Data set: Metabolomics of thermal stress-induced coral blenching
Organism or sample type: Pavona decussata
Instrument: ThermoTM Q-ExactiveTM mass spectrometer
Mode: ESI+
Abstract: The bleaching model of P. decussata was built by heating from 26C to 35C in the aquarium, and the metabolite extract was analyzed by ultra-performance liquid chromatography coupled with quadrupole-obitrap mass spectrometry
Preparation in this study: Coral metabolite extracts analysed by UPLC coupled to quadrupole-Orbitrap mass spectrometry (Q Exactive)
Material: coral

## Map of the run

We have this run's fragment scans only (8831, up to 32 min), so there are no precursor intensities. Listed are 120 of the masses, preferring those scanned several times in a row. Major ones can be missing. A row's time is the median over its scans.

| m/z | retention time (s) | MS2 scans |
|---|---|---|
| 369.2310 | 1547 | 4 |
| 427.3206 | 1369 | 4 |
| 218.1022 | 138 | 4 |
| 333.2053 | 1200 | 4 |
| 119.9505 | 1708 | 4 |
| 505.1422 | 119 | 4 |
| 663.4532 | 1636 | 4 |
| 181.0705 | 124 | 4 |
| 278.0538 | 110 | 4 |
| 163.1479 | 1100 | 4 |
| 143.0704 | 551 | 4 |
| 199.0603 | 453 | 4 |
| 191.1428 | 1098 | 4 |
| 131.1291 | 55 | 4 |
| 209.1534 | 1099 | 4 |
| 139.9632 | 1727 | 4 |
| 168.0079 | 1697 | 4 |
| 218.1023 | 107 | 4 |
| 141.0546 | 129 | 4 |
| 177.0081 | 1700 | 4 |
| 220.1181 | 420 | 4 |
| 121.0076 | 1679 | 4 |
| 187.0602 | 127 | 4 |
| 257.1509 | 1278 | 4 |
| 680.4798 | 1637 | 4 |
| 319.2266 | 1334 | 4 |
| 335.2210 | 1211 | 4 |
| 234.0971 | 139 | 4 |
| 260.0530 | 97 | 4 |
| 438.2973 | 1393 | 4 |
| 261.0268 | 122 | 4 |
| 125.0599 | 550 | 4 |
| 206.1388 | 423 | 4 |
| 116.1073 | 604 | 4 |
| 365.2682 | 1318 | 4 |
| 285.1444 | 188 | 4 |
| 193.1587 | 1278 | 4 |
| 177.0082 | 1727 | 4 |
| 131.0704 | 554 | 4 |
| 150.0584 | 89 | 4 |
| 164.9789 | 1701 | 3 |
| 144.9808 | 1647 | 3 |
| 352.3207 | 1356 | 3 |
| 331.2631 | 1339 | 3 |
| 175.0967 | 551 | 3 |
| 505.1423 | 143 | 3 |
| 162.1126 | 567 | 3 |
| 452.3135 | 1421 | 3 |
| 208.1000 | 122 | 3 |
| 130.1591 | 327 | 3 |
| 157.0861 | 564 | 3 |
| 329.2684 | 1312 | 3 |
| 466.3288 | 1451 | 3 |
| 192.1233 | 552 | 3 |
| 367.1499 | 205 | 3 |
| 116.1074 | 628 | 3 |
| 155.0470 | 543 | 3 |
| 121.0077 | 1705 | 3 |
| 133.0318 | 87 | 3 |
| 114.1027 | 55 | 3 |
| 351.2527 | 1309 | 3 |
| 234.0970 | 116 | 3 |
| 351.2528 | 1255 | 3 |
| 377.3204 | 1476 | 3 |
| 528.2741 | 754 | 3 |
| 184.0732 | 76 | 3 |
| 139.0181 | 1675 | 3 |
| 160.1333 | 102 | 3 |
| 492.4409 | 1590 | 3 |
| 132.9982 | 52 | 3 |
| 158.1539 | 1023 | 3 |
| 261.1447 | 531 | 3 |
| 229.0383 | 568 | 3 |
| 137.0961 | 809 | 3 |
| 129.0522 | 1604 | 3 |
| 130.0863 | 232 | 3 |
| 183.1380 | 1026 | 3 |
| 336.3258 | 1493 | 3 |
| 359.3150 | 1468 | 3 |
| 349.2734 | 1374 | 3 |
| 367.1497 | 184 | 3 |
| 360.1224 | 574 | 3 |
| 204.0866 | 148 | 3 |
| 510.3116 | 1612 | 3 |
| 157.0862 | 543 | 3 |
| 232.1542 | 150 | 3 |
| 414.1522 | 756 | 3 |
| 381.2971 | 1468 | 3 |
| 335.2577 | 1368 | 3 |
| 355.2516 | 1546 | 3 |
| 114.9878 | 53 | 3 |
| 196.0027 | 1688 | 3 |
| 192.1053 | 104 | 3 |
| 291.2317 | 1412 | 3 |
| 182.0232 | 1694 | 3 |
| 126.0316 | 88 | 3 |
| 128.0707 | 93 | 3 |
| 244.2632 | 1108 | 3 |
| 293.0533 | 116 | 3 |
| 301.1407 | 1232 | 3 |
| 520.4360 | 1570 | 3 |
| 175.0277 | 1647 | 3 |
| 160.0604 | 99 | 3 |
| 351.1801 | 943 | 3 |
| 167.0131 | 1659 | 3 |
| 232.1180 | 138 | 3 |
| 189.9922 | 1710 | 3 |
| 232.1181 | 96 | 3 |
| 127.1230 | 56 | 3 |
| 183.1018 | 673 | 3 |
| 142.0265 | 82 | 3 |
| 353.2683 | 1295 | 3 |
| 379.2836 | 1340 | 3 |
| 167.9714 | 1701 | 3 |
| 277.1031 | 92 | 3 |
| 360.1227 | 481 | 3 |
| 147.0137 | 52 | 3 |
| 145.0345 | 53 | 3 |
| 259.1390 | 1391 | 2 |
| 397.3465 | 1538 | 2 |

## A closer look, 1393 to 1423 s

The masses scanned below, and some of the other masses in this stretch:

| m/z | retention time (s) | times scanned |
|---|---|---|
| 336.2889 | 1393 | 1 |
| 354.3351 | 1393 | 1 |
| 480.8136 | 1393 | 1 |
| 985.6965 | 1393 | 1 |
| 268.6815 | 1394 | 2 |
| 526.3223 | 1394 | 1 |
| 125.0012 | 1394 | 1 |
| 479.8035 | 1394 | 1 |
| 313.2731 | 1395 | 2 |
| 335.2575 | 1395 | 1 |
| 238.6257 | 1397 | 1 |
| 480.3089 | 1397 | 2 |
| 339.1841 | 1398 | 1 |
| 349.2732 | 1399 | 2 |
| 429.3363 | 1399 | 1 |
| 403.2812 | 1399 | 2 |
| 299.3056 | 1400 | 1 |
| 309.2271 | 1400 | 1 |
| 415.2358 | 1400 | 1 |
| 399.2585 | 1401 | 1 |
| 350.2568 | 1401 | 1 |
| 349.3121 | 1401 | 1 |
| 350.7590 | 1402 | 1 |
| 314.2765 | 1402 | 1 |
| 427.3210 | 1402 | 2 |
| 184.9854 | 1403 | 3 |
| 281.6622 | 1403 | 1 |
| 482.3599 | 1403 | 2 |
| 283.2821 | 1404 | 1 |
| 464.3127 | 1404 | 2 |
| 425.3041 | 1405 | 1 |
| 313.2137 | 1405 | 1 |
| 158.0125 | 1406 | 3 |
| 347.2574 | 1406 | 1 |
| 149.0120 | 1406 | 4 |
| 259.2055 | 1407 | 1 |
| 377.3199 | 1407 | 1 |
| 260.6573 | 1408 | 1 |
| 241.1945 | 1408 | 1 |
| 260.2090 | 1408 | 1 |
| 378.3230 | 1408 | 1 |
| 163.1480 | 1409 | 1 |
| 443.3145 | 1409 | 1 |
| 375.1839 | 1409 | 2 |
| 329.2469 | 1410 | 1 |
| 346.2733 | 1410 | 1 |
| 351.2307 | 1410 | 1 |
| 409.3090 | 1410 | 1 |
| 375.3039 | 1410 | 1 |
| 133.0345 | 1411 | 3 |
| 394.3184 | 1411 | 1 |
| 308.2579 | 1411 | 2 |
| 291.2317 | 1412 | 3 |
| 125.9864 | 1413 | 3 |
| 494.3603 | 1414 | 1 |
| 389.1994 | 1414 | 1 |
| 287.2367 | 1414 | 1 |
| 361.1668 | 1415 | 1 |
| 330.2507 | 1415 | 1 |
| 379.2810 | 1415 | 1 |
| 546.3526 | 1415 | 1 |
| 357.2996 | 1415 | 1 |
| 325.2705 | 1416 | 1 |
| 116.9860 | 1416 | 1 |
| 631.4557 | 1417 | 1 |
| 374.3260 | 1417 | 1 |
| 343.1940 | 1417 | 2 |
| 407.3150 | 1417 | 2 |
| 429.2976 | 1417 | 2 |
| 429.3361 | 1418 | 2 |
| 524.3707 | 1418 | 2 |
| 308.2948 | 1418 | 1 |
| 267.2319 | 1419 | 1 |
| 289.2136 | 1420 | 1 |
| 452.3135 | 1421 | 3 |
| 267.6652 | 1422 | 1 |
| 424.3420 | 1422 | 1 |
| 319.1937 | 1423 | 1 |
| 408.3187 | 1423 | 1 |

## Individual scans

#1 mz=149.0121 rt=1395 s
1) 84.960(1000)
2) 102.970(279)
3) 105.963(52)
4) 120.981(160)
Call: Likely calcium adduct ion: CaC3H9O4+. Confidence 0.72.

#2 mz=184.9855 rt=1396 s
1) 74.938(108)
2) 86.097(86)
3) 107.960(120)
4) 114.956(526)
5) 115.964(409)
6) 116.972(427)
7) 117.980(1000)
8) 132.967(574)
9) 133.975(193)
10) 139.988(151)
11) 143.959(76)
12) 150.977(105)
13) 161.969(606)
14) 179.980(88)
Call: Likely inorganic or metal-containing ion. Confidence 0.80.

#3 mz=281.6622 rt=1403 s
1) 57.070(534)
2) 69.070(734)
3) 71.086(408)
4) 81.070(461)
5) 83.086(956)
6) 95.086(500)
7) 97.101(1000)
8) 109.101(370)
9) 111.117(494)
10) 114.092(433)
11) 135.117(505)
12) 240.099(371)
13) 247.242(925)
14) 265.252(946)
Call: By mass alone: 81.070 C6H9+, 71.086 C5H11+, 69.070 C5H9+, 57.070 C4H9+. No formula scored well. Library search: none.

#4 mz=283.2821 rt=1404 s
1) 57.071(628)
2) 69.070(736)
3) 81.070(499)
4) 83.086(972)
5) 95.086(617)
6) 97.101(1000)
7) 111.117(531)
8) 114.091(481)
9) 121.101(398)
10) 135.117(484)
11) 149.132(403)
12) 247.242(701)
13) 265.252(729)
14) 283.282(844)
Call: A weak lead: FA 18:1 amide, C18H35NO, [M+H]+. What was isolated is the M+1 isotope of that ion. Confidence 0.53.

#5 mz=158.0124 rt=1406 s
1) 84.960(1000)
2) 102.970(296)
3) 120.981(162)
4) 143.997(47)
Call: Likely calcium adduct ion: CaC4H8NO3+. Confidence 0.67.

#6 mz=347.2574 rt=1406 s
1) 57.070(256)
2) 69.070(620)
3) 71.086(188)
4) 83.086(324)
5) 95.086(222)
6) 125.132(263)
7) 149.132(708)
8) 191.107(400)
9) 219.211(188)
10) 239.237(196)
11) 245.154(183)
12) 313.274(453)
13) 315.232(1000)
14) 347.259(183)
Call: C22H35O3+; most likely C22H34O3 as [M+H]+. No structure assigned. Confidence 0.80.
Chance of each structure for C22H34O3 [M+H]+:
  Volemolide, COC12CCC3(C)C(CCC3C(C)C=CC(C)C(C)C)C1=CC(=O)O2: 43%
  COC(=O)C1=CC(=O)CCC2(C)C1CCC2C(C)C=CC(C)C(C)C: 6%
  Demethylincisterol A5, CC(=CC(C)C1CCC2C3=CC(=O)OC3(O)CCC21C)C(C)C(C)C: 4%
  not listed: 47%
Peak formulas, by exact mass:
  347.259: precursor
  315.232: C21H31O2+ loss of CH4O
  245.154: C16H21O2+
  239.237: C16H31O+
  219.211: C16H27+
  191.107: C12H15O2+
  149.132: C11H17+
  125.132: C9H17+
  95.086: C7H11+
  83.086: C6H11+
  71.086: C5H11+
  69.070: C5H9+
  57.070: C4H9+

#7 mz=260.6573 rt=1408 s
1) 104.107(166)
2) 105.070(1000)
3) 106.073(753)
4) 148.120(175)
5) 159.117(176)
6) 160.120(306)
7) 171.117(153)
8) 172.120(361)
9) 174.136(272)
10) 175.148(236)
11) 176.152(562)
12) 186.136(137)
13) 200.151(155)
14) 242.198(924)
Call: No formula scored well. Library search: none.

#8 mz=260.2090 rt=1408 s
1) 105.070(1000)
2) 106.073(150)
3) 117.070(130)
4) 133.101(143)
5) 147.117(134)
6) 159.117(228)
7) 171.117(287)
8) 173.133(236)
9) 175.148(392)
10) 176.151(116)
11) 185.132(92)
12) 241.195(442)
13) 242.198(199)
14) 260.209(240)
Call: Best ion formula, uncertain: C18H27O+. What was isolated is the M+1 isotope of that ion. Confidence 0.89.

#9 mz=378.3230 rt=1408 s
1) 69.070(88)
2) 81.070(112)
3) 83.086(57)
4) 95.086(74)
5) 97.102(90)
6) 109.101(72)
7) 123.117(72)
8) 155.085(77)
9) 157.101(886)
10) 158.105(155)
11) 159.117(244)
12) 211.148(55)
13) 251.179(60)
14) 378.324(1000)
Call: By mass alone: 159.117 C12H15+, 157.101 C12H13+, 155.085 C12H11+, 123.117 C9H15+, 109.101 C8H13+, 97.102 C7H13+, 95.086 C7H11+, 83.086 C6H11+, 81.070 C6H9+, 69.070 C5H9+. No formula scored well. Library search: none.

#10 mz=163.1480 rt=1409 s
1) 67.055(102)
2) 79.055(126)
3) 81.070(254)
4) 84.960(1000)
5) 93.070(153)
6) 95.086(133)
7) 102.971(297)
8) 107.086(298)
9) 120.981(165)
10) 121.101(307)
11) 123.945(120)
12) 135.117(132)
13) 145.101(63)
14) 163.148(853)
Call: The ion is C12H19+.

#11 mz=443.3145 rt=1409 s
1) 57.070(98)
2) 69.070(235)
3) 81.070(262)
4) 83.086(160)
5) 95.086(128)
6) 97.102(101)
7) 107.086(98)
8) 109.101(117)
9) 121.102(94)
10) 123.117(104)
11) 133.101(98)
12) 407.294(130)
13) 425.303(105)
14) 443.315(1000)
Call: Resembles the [M+H]+ spectrum of Ergosterol peroxide (CC(C)C(C)C=CC(C)C1CCC2C1(C)CCC1C23C=CC2(CC(O)CCC12C)OO3, m/z 429.3363); the precursor differs by +O -H2. Ion C28H43O4+, neutral C28H42O4. Probably CH2 oxidized to a carbonyl; the site is not known. The formula is firmer than the structure.
Peak formulas, by exact mass:
  443.315: precursor
  407.294: C28H39O2+ loss of 2 H2O
  133.101: C10H13+
  123.117: C9H15+
  121.102: C9H13+
  109.101: C8H13+
  107.086: C8H11+
  97.102: C7H13+
  95.086: C7H11+
  83.086: C6H11+
  81.070: C6H9+
  69.070: C5H9+
  57.070: C4H9+

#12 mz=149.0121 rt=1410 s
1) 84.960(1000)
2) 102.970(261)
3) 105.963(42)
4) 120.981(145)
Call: Likely calcium adduct ion: CaC3H9O4+. Confidence 0.72.

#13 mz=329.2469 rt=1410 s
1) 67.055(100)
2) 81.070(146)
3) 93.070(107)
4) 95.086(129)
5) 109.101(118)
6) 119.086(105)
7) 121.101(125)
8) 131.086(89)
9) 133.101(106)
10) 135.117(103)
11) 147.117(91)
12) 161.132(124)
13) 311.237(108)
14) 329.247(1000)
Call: The ion is C22H33O2+. Confidence 1.00. Class: Fatty Acyls.
Peak formulas, by exact mass:
  329.247: precursor
  311.237: C22H31O+ loss of H2O
  161.132: C12H17+
  147.117: C11H15+
  135.117: C10H15+
  133.101: C10H13+
  131.086: C10H11+
  121.101: C9H13+
  119.086: C9H11+
  109.101: C8H13+
  95.086: C7H11+
  93.070: C7H9+
  81.070: C6H9+
  67.055: C5H7+

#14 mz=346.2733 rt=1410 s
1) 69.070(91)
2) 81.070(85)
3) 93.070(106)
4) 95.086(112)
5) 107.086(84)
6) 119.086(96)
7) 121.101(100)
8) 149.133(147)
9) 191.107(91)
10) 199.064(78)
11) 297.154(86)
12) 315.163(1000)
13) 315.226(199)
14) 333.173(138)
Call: Best ion formula, uncertain: C22H36NO2+. Another ion of the same compound would help confirm this. Some main peaks are unassigned, so the spectrum may be mixed.

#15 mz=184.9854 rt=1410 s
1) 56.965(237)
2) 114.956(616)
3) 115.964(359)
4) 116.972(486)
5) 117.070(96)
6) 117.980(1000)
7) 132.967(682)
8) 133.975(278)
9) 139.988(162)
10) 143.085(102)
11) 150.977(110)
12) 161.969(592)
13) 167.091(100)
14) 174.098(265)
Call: Likely inorganic or metal-containing ion. Confidence 0.80.

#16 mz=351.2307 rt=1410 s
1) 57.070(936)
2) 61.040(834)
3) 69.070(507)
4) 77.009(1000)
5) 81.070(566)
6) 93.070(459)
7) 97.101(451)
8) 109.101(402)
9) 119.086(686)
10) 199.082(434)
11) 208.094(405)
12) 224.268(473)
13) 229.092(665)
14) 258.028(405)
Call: Best ion formula, uncertain: C22H32NaO2+. Another ion of the same compound would help confirm this.

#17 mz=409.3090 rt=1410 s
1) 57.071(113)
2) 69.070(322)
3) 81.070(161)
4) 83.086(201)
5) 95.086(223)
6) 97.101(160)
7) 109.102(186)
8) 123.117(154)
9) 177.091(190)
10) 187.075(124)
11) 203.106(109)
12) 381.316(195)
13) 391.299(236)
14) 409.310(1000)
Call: Best ion formula, uncertain: C28H41O2+. Another ion of the same compound would help confirm this. Confidence 0.85.
Peak formulas, by exact mass:
  409.310: precursor
  391.299: C28H39O+ loss of H2O
  381.316: C27H41O+ loss of CO
  203.106: C13H15O2+
  187.075: C12H11O2+
  177.091: C11H13O2+
  123.117: C9H15+
  109.102: C8H13+
  97.101: C7H13+
  95.086: C7H11+
  83.086: C6H11+
  81.070: C6H9+
  69.070: C5H9+
  57.071: C4H9+

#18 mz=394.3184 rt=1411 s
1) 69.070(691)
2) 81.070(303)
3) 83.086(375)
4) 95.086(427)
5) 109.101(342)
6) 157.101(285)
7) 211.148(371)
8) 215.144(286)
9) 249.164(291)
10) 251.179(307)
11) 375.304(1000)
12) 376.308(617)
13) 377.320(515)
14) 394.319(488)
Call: The ion is C28H41O+. What was isolated is the M+1 isotope of that ion. Confidence 0.92.

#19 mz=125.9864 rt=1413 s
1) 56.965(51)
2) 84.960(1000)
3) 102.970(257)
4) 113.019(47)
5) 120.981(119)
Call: Likely calcium adduct ion: CaC3H4NO2+. Confidence 0.65.

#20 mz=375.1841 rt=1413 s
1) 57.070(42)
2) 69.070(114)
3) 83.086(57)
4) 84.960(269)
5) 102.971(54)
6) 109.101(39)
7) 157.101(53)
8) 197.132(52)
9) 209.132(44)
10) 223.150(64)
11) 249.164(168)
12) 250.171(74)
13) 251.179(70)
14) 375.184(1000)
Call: By mass alone: 157.101 C12H13+, 109.101 C8H13+, 83.086 C6H11+, 69.070 C5H9+, 57.070 C4H9+. No formula scored well. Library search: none.

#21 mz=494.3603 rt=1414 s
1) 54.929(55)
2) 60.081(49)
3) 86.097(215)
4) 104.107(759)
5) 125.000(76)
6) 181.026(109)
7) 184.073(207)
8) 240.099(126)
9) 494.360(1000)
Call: C25H53NO6P+; most likely C25H52NO6P as [M+H]+. No structure assigned. Confidence 0.96.
Peak formulas, by exact mass:
  494.360: precursor
  240.099: C8H19NO5P+
  184.073: C5H15NO4P+
  181.026: C5H10O5P+
  125.000: C2H6O4P+
  104.107: C5H14NO+
  86.097: C5H12N+
  60.081: C3H10N+

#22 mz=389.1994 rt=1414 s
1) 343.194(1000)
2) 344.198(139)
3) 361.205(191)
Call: Mass differences fit CO to 361.205, CH2O2 to 343.194. Formula candidates: C19H33O6S+, score 0.34; C22H30ClN2O2+, score 0.10. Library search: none.

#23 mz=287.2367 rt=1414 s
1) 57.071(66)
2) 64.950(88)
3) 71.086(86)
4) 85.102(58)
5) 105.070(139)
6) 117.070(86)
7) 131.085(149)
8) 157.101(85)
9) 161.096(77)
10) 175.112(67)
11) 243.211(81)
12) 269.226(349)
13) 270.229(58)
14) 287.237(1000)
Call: The ion is C20H31O+. Confidence 1.00.
Peak formulas, by exact mass:
  287.237: precursor
  269.226: C20H29+ loss of H2O
  243.211: C18H27+ loss of C2H4O
  175.112: C12H15O+
  161.096: C11H13O+
  157.101: C12H13+
  131.085: C10H11+
  117.070: C9H9+
  105.070: C8H9+
  85.102: C6H13+
  71.086: C5H11+
  57.071: C4H9+

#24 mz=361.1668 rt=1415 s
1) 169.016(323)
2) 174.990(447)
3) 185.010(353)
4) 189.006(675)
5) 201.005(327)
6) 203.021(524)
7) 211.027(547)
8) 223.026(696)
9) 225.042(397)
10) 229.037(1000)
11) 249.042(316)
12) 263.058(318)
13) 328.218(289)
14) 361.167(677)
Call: Likely metal adduct ion. Confidence 0.87.

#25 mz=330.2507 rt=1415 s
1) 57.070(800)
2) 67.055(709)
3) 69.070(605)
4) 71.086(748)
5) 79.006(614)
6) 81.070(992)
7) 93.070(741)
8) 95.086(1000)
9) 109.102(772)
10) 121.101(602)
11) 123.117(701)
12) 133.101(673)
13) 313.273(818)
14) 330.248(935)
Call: By mass alone: 133.101 C10H13+, 123.117 C9H15+, 121.101 C9H13+, 109.102 C8H13+, 95.086 C7H11+, 93.070 C7H9+, 81.070 C6H9+, 71.086 C5H11+, 69.070 C5H9+, 67.055 C5H7+, 57.070 C4H9+. No formula scored well. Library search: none.

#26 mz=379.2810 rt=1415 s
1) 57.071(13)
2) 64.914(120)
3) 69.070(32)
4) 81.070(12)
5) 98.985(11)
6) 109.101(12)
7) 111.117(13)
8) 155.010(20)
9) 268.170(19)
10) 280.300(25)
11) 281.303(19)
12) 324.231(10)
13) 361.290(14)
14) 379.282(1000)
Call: Best ion formula, uncertain: C21H40NaO4+. Another ion of the same compound would help confirm this.

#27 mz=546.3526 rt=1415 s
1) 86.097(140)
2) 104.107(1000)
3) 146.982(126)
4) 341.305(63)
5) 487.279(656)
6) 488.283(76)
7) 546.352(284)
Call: C26H54NNaO7P+; most likely C26H54NO7P as [M+Na]+. No structure assigned. Confidence 0.98. Class: Glycerophospholipids.
Peak formulas, by exact mass:
  546.352: precursor
  487.279: C23H45NaO7P+ loss of C3H9N
  341.305: C21H41O3+
  146.982: C2H5NaO4P+
  104.107: C5H14NO+
  86.097: C5H12N+

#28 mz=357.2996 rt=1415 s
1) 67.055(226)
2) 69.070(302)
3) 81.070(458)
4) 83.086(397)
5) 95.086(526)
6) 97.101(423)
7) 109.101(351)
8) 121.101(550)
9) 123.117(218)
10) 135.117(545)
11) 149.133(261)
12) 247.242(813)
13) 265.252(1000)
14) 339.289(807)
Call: C21H40O4, seen as [M+H]+: MG 18:1.
Peak formulas, by exact mass:
  339.289: C21H39O3+ loss of H2O
  265.252: C18H33O+ loss of C3H8O3
  247.242: C18H31+
  149.133: C11H17+
  135.117: C10H15+
  123.117: C9H15+
  121.101: C9H13+
  109.101: C8H13+
  97.101: C7H13+
  95.086: C7H11+
  83.086: C6H11+
  81.070: C6H9+
  69.070: C5H9+
  67.055: C5H7+

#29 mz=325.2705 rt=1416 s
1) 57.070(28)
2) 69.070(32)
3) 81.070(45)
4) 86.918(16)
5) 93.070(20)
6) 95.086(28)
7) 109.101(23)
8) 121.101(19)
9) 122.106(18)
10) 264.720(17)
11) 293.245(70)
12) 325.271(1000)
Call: Mass differences fit CH4O to 293.245. By mass alone: 121.101 C9H13+, 109.101 C8H13+, 95.086 C7H11+, 93.070 C7H9+, 81.070 C6H9+, 69.070 C5H9+, 57.070 C4H9+. No formula scored well. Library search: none.

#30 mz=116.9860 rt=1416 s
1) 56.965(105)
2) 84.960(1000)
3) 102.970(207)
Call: Likely inorganic or metal-containing ion. Confidence 0.80.

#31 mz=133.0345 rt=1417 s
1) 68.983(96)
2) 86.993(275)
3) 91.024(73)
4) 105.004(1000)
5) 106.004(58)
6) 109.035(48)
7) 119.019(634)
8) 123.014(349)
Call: Likely magnesium adduct ion: MgC3H9O4+. Confidence 0.97.

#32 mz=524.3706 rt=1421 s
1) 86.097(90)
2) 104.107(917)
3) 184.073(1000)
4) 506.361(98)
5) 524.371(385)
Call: Appears at about the same time as scan 27, and the two masses fit one molecule, C26H54NO7P, as [M+Na]+ there and [M+H]+ here. lysophosphatidylcholine; LPC 18:0; C26H54NO7P; [M+H]+.
Peak formulas, by exact mass:
  524.371: precursor
  506.361: C26H53NO6P+ loss of H2O
  184.073: C5H15NO4P+
  104.107: C5H14NO+
  86.097: C5H12N+

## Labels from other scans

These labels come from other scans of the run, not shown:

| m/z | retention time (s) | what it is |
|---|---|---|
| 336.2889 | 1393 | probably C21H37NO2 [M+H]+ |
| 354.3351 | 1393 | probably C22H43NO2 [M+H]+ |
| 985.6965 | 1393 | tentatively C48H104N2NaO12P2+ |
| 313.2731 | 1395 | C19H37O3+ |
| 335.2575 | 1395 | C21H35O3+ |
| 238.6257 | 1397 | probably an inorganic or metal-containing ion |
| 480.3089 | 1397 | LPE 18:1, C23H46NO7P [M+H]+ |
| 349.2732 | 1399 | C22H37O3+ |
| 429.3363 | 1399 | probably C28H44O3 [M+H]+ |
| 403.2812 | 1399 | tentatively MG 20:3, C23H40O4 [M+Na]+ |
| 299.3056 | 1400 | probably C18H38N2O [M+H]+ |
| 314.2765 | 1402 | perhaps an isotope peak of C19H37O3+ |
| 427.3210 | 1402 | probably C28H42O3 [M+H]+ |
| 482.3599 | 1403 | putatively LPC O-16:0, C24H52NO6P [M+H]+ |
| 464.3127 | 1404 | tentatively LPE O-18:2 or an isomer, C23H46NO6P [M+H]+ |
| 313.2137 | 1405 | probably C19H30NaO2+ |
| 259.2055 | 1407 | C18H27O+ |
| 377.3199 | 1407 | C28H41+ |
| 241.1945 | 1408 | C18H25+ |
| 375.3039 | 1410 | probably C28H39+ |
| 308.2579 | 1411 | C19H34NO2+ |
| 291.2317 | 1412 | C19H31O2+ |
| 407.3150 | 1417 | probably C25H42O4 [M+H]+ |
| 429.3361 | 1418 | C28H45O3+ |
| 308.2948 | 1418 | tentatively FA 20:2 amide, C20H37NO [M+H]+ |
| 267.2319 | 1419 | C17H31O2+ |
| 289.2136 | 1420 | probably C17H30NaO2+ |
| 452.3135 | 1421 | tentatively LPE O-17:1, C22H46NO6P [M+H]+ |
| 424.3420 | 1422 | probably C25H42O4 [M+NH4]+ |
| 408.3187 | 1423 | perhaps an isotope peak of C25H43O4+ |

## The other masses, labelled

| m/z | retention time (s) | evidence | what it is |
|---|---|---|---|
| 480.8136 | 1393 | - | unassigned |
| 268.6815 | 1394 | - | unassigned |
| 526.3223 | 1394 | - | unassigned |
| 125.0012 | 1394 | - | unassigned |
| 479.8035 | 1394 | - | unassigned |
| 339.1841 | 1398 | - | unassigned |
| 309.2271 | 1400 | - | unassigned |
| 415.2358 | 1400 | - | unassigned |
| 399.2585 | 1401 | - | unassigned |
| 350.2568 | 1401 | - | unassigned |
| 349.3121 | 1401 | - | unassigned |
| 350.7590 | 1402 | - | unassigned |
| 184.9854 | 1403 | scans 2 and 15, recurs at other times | probably an inorganic or metal-containing ion (perhaps background, or a peak's tail) |
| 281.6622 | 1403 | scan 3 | unassigned |
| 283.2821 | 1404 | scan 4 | perhaps an isotope peak of C18H36NO+ |
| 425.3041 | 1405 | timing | probably [M+H-H2O]+ of the molecule that gives 443.3145 (C28H42O4) |
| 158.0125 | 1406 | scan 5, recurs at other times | probably a calcium adduct ion (perhaps background, or a peak's tail) |
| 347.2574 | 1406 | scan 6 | probably C22H34O3 [M+H]+ |
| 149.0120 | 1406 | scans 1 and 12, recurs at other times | probably a calcium adduct ion (perhaps background, or a peak's tail) |
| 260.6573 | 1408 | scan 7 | unassigned |
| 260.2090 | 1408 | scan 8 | perhaps an isotope peak of C18H27O+ |
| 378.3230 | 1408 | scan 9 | unassigned |
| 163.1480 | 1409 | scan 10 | probably C12H19+ |
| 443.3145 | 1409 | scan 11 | probably C28H42O4 [M+H]+ |
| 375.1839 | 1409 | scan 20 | unassigned |
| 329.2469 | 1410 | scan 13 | C22H33O2+ |
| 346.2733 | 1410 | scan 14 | tentatively C22H36NO2+ (the spectrum may be mixed) |
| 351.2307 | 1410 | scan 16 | tentatively C22H32NaO2+ |
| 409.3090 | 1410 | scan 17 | tentatively C28H41O2+ |
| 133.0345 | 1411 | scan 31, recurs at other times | probably a magnesium adduct ion (perhaps background, or a peak's tail) |
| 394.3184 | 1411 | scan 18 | perhaps an isotope peak of C28H41O+ |
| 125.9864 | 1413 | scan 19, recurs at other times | probably a calcium adduct ion (perhaps background, or a peak's tail) |
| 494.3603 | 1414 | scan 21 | probably C25H52NO6P [M+H]+ |
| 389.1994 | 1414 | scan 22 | unassigned |
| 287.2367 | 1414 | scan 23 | C20H31O+ |
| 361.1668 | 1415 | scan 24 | probably a metal adduct ion |
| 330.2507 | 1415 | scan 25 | unassigned |
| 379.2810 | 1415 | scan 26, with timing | probably [M+Na]+ of the molecule that gives 357.2996 (putatively MG 18:1) |
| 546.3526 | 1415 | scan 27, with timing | probably [M+Na]+ of the molecule that gives 524.3707 (LPC 18:0) |
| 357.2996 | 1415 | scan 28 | putatively MG 18:1, C21H40O4 [M+H]+ |
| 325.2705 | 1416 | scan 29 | unassigned |
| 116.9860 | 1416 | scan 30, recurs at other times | probably an inorganic or metal-containing ion (perhaps background, or a peak's tail) |
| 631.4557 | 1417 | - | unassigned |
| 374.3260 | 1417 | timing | probably [M+NH4]+ of the molecule that gives 357.2996 (putatively MG 18:1) |
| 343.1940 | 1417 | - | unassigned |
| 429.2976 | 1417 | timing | probably [M+Na]+ of the molecule that gives 407.3150 (C25H42O4) |
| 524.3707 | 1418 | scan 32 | LPC 18:0, C26H54NO7P [M+H]+ |
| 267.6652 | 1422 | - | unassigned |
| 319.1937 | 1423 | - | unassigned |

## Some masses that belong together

- At 1409 s, 2 masses probably come from one molecule, C28H42O4: 443.3145 [M+H]+ and 425.3041 [M+H-H2O]+.
- At 1415 s, 3 masses probably come from one molecule, putatively MG 18:1 (C21H40O4): 357.2996 [M+H]+, 379.2810 [M+Na]+ and 374.3260 [M+NH4]+.
- At 1417 s, 2 masses probably come from one molecule, C25H42O4: 407.3150 [M+H]+ and 429.2976 [M+Na]+.
- At 1418 s, 2 masses probably come from one molecule, LPC 18:0 (C26H54NO7P): 524.3707 [M+H]+ and 546.3526 [M+Na]+.